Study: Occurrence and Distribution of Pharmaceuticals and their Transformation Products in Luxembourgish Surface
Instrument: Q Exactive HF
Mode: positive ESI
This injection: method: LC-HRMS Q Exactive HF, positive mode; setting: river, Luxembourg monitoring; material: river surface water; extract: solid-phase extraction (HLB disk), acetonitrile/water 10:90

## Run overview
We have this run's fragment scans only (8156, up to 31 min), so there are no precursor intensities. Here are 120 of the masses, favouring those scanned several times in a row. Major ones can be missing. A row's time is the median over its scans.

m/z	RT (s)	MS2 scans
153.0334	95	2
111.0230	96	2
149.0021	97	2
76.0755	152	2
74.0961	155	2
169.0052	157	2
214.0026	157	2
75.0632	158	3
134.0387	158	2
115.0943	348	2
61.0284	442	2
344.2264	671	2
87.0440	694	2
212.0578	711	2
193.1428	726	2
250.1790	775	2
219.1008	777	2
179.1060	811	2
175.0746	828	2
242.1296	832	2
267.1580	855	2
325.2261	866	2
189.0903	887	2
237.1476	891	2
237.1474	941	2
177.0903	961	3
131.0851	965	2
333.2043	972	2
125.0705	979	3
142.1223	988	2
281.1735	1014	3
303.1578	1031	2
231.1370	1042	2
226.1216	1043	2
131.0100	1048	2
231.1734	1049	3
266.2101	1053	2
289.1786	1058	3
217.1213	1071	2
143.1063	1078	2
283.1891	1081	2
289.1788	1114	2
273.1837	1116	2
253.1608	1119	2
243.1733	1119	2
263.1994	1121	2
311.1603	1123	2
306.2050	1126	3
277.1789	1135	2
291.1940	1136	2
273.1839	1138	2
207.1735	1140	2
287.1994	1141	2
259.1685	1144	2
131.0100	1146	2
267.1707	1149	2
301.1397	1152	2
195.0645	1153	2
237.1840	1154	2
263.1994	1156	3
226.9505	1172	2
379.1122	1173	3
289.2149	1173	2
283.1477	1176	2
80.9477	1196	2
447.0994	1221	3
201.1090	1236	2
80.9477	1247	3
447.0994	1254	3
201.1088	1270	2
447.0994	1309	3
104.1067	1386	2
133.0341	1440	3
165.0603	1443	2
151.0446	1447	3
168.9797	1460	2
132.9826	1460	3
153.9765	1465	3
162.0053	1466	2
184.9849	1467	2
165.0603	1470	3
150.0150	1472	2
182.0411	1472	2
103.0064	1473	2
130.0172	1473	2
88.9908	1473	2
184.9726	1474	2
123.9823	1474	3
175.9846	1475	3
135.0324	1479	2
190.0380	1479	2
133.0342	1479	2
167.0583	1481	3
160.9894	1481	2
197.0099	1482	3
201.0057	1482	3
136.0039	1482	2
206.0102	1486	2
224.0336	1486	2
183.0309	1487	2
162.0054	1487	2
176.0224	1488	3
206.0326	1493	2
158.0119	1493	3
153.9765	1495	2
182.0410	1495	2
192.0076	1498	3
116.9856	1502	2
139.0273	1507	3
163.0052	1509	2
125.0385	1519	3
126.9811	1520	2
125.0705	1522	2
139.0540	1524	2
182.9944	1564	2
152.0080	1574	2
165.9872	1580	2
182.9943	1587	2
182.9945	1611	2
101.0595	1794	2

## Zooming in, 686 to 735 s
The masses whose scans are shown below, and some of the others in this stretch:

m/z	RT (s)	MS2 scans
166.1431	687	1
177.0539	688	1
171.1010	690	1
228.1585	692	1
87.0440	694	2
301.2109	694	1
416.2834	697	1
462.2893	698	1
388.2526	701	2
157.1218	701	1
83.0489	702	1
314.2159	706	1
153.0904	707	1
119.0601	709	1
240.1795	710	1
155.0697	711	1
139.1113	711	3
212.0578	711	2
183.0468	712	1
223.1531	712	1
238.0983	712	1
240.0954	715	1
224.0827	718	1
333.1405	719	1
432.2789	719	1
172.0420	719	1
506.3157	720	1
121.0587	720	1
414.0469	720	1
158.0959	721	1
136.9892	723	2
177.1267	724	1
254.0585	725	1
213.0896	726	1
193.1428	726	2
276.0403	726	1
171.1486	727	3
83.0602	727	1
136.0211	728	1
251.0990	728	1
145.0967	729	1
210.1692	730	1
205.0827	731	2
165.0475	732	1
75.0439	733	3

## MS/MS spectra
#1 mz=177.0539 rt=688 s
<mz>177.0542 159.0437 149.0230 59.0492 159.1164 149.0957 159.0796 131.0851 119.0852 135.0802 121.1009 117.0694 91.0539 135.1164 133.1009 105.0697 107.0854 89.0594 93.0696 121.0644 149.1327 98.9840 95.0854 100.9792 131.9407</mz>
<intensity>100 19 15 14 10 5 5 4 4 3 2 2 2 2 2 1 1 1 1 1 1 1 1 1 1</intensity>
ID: Best ion formula, uncertain: C10H9O3+. Another ion of the same compound would help confirm this.

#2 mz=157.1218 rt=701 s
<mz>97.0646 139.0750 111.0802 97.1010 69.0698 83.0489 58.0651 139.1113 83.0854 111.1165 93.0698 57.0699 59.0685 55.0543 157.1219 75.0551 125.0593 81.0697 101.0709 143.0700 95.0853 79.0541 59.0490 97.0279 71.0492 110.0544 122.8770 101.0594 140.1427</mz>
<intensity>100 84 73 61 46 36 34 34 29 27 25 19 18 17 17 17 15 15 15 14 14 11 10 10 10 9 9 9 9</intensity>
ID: Likely formula C9H16O2 ([M+H]+, ion C9H17O2+). (p = 0.97).
Assigned peaks:
55.0543 C4H7+
57.0699 C4H9+
59.0490 C3H7O+ (C6H10O lost)
69.0698 C5H9+ (C4H8O2 lost)
71.0492 C4H7O+ (C5H10O lost)
79.0541 C6H7+
81.0697 C6H9+ (C3H8O2 lost)
83.0489 C5H7O+ (C4H10O lost)
83.0854 C6H11+ (C3H6O2 lost)
93.0698 C7H9+
95.0853 C7H11+ (C2H6O2 lost)
97.0646 C6H9O+ (C3H8O lost)
97.1010 C7H13+ (C2H4O2 lost)
101.0594 C5H9O2+ (C4H8 lost)
111.0802 C7H11O+ (C2H6O lost)
111.1165 C8H15+ (CH2O2 lost)
139.1113 C9H15O+ (H2O lost)
157.1219 precursor

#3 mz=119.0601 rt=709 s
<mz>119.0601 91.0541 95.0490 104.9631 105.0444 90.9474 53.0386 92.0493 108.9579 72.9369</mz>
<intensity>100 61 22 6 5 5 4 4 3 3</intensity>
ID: Likely formula C7H6N2 ([M+H]+, ion C7H7N2+).

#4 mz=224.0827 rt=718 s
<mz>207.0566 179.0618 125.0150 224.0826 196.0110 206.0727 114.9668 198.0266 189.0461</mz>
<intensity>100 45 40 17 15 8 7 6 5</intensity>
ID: The ion is C12H15ClNO+. (p = 1.00).
Assigned peaks:
125.0150 C7H6Cl+ (C5H9NO lost)
179.0618 C11H12Cl+ (CH3NO lost)
189.0461 C12H10Cl+ (H2O + NH3 lost)
206.0727 C12H13ClN+ (H2O lost)
207.0566 C12H12ClO+ (NH3 lost)
224.0826 precursor

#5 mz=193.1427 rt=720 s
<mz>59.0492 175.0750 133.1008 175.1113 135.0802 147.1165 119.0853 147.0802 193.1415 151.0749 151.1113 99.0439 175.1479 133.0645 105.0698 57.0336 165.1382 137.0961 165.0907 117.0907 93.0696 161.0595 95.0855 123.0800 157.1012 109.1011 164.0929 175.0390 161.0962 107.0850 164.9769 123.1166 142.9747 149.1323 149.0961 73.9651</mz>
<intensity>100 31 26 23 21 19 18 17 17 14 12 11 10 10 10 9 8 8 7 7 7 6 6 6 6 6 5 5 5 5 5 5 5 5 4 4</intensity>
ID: Likely formula C9H20O4 ([M+H]+, ion C9H21O4+).

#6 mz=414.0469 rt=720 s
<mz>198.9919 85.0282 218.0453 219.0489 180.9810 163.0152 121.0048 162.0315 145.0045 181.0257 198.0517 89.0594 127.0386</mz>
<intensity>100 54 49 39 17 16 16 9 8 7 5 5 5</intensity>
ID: The ion is C12H23Cl3NO8+. (p = 0.99).
Assigned peaks:
85.0282 C4H5O2+
89.0594 C4H9O2+
121.0048 C4H6ClO2+
127.0386 C6H7O3+
145.0045 C6H6ClO2+
162.0315 C6H9ClNO2+
163.0152 C6H8ClO3+
180.9810 C6H7Cl2O2+
181.0257 C6H10ClO4+
198.0517 C6H13ClNO4+
198.9919 C6H9Cl2O3+
219.0489 C8H11O7+

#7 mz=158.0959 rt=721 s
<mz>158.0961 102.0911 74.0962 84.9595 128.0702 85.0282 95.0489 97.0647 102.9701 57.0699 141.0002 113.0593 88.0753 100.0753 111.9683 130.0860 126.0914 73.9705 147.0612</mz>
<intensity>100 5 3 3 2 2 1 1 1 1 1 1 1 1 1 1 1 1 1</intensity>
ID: Best ion formula, uncertain: C11H12N+. A better scan would help confirm this.

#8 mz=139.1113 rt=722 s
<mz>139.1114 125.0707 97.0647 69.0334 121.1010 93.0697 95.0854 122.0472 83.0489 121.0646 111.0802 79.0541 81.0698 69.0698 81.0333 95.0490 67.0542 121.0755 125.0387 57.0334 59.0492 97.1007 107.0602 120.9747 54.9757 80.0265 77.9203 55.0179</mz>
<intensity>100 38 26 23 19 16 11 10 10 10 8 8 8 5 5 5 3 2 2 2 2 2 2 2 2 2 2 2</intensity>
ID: [M+H]+ of C9H14O; best candidate, uncertain: Isophorone, CC1=CC(=O)CC(C)(C)C1. (p = 0.52). Likely class: Organooxygen compounds.
Possible structures for C9H14O [M+H]+ (probability):
52% Isophorone, CC1=CC(=O)CC(C)(C)C1
48% other
Assigned peaks:
55.0179 C3H3O+ (C6H12 lost)
57.0334 C3H5O+ (C6H10 lost)
59.0492 C3H7O+ (C6H8 lost)
67.0542 C5H7+ (C4H8O lost)
69.0334 C4H5O+ (C5H10 lost)
69.0698 C5H9+ (C4H6O lost)
79.0541 C6H7+ (C3H8O lost)
81.0333 C5H5O+ (C4H10 lost)
81.0698 C6H9+ (C3H6O lost)
83.0489 C5H7O+ (C4H8 lost)
93.0697 C7H9+ (C2H6O lost)
95.0490 C6H7O+ (C3H8 lost)
95.0854 C7H11+ (C2H4O lost)
97.0647 C6H9O+ (C3H6 lost)
97.1007 C7H13+ (C2H2O lost)
111.0802 C7H11O+ (C2H4 lost)
121.1010 C9H13+ (H2O lost)
139.1114 precursor

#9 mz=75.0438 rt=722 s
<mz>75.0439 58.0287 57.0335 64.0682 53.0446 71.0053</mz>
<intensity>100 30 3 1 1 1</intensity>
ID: The ion is C3H7O2+.

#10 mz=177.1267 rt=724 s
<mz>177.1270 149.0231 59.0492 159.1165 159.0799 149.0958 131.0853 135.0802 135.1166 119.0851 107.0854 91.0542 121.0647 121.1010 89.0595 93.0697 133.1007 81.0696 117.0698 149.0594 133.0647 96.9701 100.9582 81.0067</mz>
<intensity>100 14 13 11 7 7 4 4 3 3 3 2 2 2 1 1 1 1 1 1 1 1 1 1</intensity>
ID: The ion is C12H17O+. (p = 1.00).
Assigned peaks:
59.0492 C3H7O+
81.0696 C6H9+ (C6H8O lost)
91.0542 C7H7+ (C5H10O lost)
93.0697 C7H9+ (C5H8O lost)
107.0854 C8H11+ (C4H6O lost)
117.0698 C9H9+ (C3H8O lost)
119.0851 C9H11+ (C3H6O lost)
121.0647 C8H9O+ (C4H8 lost)
121.1010 C9H13+ (C3H4O lost)
131.0853 C10H11+ (C2H6O lost)
133.0647 C9H9O+ (C3H8 lost)
133.1007 C10H13+ (C2H4O lost)
135.0802 C9H11O+ (C3H6 lost)
135.1166 C10H15+ (C2H2O lost)
149.0958 C10H13O+ (C2H4 lost)
159.1165 C12H15+ (H2O lost)
177.1270 precursor

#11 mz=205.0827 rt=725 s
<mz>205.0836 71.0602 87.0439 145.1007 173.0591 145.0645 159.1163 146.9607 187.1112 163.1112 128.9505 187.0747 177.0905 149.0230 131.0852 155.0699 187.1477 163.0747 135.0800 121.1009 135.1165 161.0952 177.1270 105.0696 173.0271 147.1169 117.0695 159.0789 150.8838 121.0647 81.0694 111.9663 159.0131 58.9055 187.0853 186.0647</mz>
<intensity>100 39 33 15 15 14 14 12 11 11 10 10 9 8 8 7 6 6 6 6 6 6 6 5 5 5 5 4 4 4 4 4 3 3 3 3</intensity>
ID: The ion is C10H14NaO3+. Another ion of the same compound would help confirm this.

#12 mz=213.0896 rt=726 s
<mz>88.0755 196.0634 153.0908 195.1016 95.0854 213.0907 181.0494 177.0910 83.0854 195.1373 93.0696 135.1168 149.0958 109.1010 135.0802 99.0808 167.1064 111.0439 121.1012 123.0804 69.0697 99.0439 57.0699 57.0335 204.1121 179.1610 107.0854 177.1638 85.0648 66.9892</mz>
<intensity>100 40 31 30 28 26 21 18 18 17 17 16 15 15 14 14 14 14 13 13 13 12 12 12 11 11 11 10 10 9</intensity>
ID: Neutral losses: NH3 to 196.0634. Fragments with one fitting formula: 149.0958 C10H13O+, 135.1168 C10H15+, 135.0802 C9H11O+, 123.0804 C8H11O+, 121.1012 C9H13+, 111.0439 C6H7O2+, 109.1010 C8H13+, 107.0854 C8H11+, 99.0808 C6H11O+, 99.0439 C5H7O2+, 95.0854 C7H11+, 93.0696 C7H9+, 88.0755 C4H10NO+, 85.0648 C5H9O+, 83.0854 C6H11+, 69.0697 C5H9+, 57.0699 C4H9+, 57.0335 C3H5O+.

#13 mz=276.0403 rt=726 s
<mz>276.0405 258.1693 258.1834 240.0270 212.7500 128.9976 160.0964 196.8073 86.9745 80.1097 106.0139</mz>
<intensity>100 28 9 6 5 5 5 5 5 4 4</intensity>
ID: The ion is C10H11N3NaO3S+. Another ion of the same compound would help confirm this.

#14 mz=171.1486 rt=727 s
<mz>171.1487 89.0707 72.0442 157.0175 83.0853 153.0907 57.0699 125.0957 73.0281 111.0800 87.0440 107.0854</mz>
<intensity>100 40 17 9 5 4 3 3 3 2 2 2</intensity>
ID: Tentatively 3-Cyclohexyl-1,1-dimethylurea, CN(C)C(=O)NC1CCCCC1 or a related isomer (C9H18N2O, [M+H]+). (p = 0.57).
Possible structures for C9H18N2O [M+H]+ (probability):
29% 3-Cyclohexyl-1,1-dimethylurea, CN(C)C(=O)NC1CCCCC1
71% other
Assigned peaks:
57.0699 C4H9+
72.0442 C3H6NO+ (C6H13N lost)
83.0853 C6H11+ (C3H8N2O lost)
89.0707 C3H9N2O+ (C6H10 lost)
107.0854 C8H11+
111.0800 C7H11O+ (C2H8N2 lost)
125.0957 C8H13O+ (CH6N2 lost)
171.1487 precursor

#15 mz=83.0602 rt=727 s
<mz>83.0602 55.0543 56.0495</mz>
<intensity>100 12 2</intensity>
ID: Likely formula C4H6N2 ([M+H]+, ion C4H7N2+).

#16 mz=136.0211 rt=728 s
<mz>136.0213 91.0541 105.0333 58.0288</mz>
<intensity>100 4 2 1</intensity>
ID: Best ion formula, uncertain: C7H6NS+.

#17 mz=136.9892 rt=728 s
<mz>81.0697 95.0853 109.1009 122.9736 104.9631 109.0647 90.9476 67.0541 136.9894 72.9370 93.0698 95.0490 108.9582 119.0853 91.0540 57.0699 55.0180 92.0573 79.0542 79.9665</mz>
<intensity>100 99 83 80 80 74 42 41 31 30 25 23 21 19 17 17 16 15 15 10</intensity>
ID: Reads as iron adduct ion (FeC2H9O3+). (p = 0.97)

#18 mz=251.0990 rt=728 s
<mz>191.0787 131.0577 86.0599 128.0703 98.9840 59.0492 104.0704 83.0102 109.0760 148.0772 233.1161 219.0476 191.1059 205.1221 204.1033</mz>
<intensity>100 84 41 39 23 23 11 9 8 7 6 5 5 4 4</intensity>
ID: [M+Na]+ of C10H16N2O4; best candidate, uncertain: Tetraacetylethylenediamine, CC(=O)N(CCN(C(C)=O)C(C)=O)C(C)=O. (p = 0.55).
Possible structures for C10H16N2O4 [M+Na]+ (probability):
55% Tetraacetylethylenediamine, CC(=O)N(CCN(C(C)=O)C(C)=O)C(C)=O
45% other
Assigned peaks:
59.0492 C3H7O+
83.0102 C2H4NaO2+
86.0599 C4H8NO+
104.0704 C4H10NO2+
109.0760 C6H9N2+
128.0703 C6H10NO2+
131.0577 C6H8N2Na+
191.0787 C8H12N2NaO2+ (C2H4O2 lost)

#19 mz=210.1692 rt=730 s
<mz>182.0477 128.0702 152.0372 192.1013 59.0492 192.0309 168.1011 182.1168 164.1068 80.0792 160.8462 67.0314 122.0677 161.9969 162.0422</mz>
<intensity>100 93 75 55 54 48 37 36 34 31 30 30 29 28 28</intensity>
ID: Best ion formula, uncertain: C9H24NO4+. Another ion of the same compound would help confirm this.

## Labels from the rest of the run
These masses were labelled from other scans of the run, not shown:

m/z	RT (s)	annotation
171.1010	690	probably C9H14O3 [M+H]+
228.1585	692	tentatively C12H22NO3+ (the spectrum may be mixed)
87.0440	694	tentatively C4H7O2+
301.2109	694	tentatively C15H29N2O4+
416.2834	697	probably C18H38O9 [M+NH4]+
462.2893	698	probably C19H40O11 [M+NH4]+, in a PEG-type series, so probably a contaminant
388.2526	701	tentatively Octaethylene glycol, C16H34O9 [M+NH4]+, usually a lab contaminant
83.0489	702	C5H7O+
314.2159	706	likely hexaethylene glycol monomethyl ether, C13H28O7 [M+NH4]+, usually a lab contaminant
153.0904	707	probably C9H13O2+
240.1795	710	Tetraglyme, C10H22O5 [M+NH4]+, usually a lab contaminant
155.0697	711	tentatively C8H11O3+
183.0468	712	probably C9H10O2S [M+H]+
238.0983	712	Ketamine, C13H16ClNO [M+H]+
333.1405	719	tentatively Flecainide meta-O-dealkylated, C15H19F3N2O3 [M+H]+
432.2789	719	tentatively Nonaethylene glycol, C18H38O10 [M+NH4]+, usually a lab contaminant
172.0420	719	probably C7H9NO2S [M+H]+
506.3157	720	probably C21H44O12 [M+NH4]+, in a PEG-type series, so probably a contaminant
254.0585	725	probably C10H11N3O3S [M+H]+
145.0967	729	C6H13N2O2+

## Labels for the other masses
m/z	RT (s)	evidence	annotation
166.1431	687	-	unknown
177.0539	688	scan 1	tentatively C10H9O3+
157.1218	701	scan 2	probably C9H16O2 [M+H]+
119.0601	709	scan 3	probably C7H6N2 [M+H]+
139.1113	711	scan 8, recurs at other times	tentatively Isophorone, C9H14O [M+H]+ (perhaps background, or a peak's tail)
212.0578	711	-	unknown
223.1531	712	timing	probably [M+H]+ of the molecule that gives 240.1795 (Tetraglyme), usually a lab contaminant
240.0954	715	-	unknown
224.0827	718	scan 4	C12H15ClNO+
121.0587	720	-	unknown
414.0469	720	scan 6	C12H23Cl3NO8+
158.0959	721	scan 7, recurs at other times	tentatively C11H12N+ (perhaps background, or a peak's tail)
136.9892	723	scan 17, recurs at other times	probably an iron adduct ion (perhaps background, or a peak's tail)
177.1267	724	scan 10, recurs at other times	C12H17O+ (perhaps background, or a peak's tail)
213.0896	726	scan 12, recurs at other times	unknown (perhaps background, or a peak's tail)
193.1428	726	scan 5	probably C9H20O4 [M+H]+
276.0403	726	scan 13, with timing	probably [M+Na]+ of the molecule that gives 254.0585 (C10H11N3O3S)
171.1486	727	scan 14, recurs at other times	tentatively 3-Cyclohexyl-1,1-dimethylurea or an isomer, C9H18N2O [M+H]+ (perhaps background, or a peak's tail)
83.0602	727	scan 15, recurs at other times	probably C4H6N2 [M+H]+ (perhaps background, or a peak's tail)
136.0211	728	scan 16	tentatively C7H6NS+
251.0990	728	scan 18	tentatively Tetraacetylethylenediamine, C10H16N2O4 [M+Na]+
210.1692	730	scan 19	tentatively C9H24NO4+
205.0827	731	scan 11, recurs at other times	probably C10H14NaO3+ (perhaps background, or a peak's tail)
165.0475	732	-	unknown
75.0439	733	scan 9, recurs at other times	probably C3H7O2+ (perhaps background, or a peak's tail)

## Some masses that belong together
- At 710 s, 2 masses probably come from one molecule, Tetraglyme (C10H22O5), usually a lab contaminant: 240.1795 [M+NH4]+ and 223.1531 [M+H]+.
- At 725 s, 2 masses probably come from one molecule, C10H11N3O3S: 254.0585 [M+H]+ and 276.0403 [M+Na]+.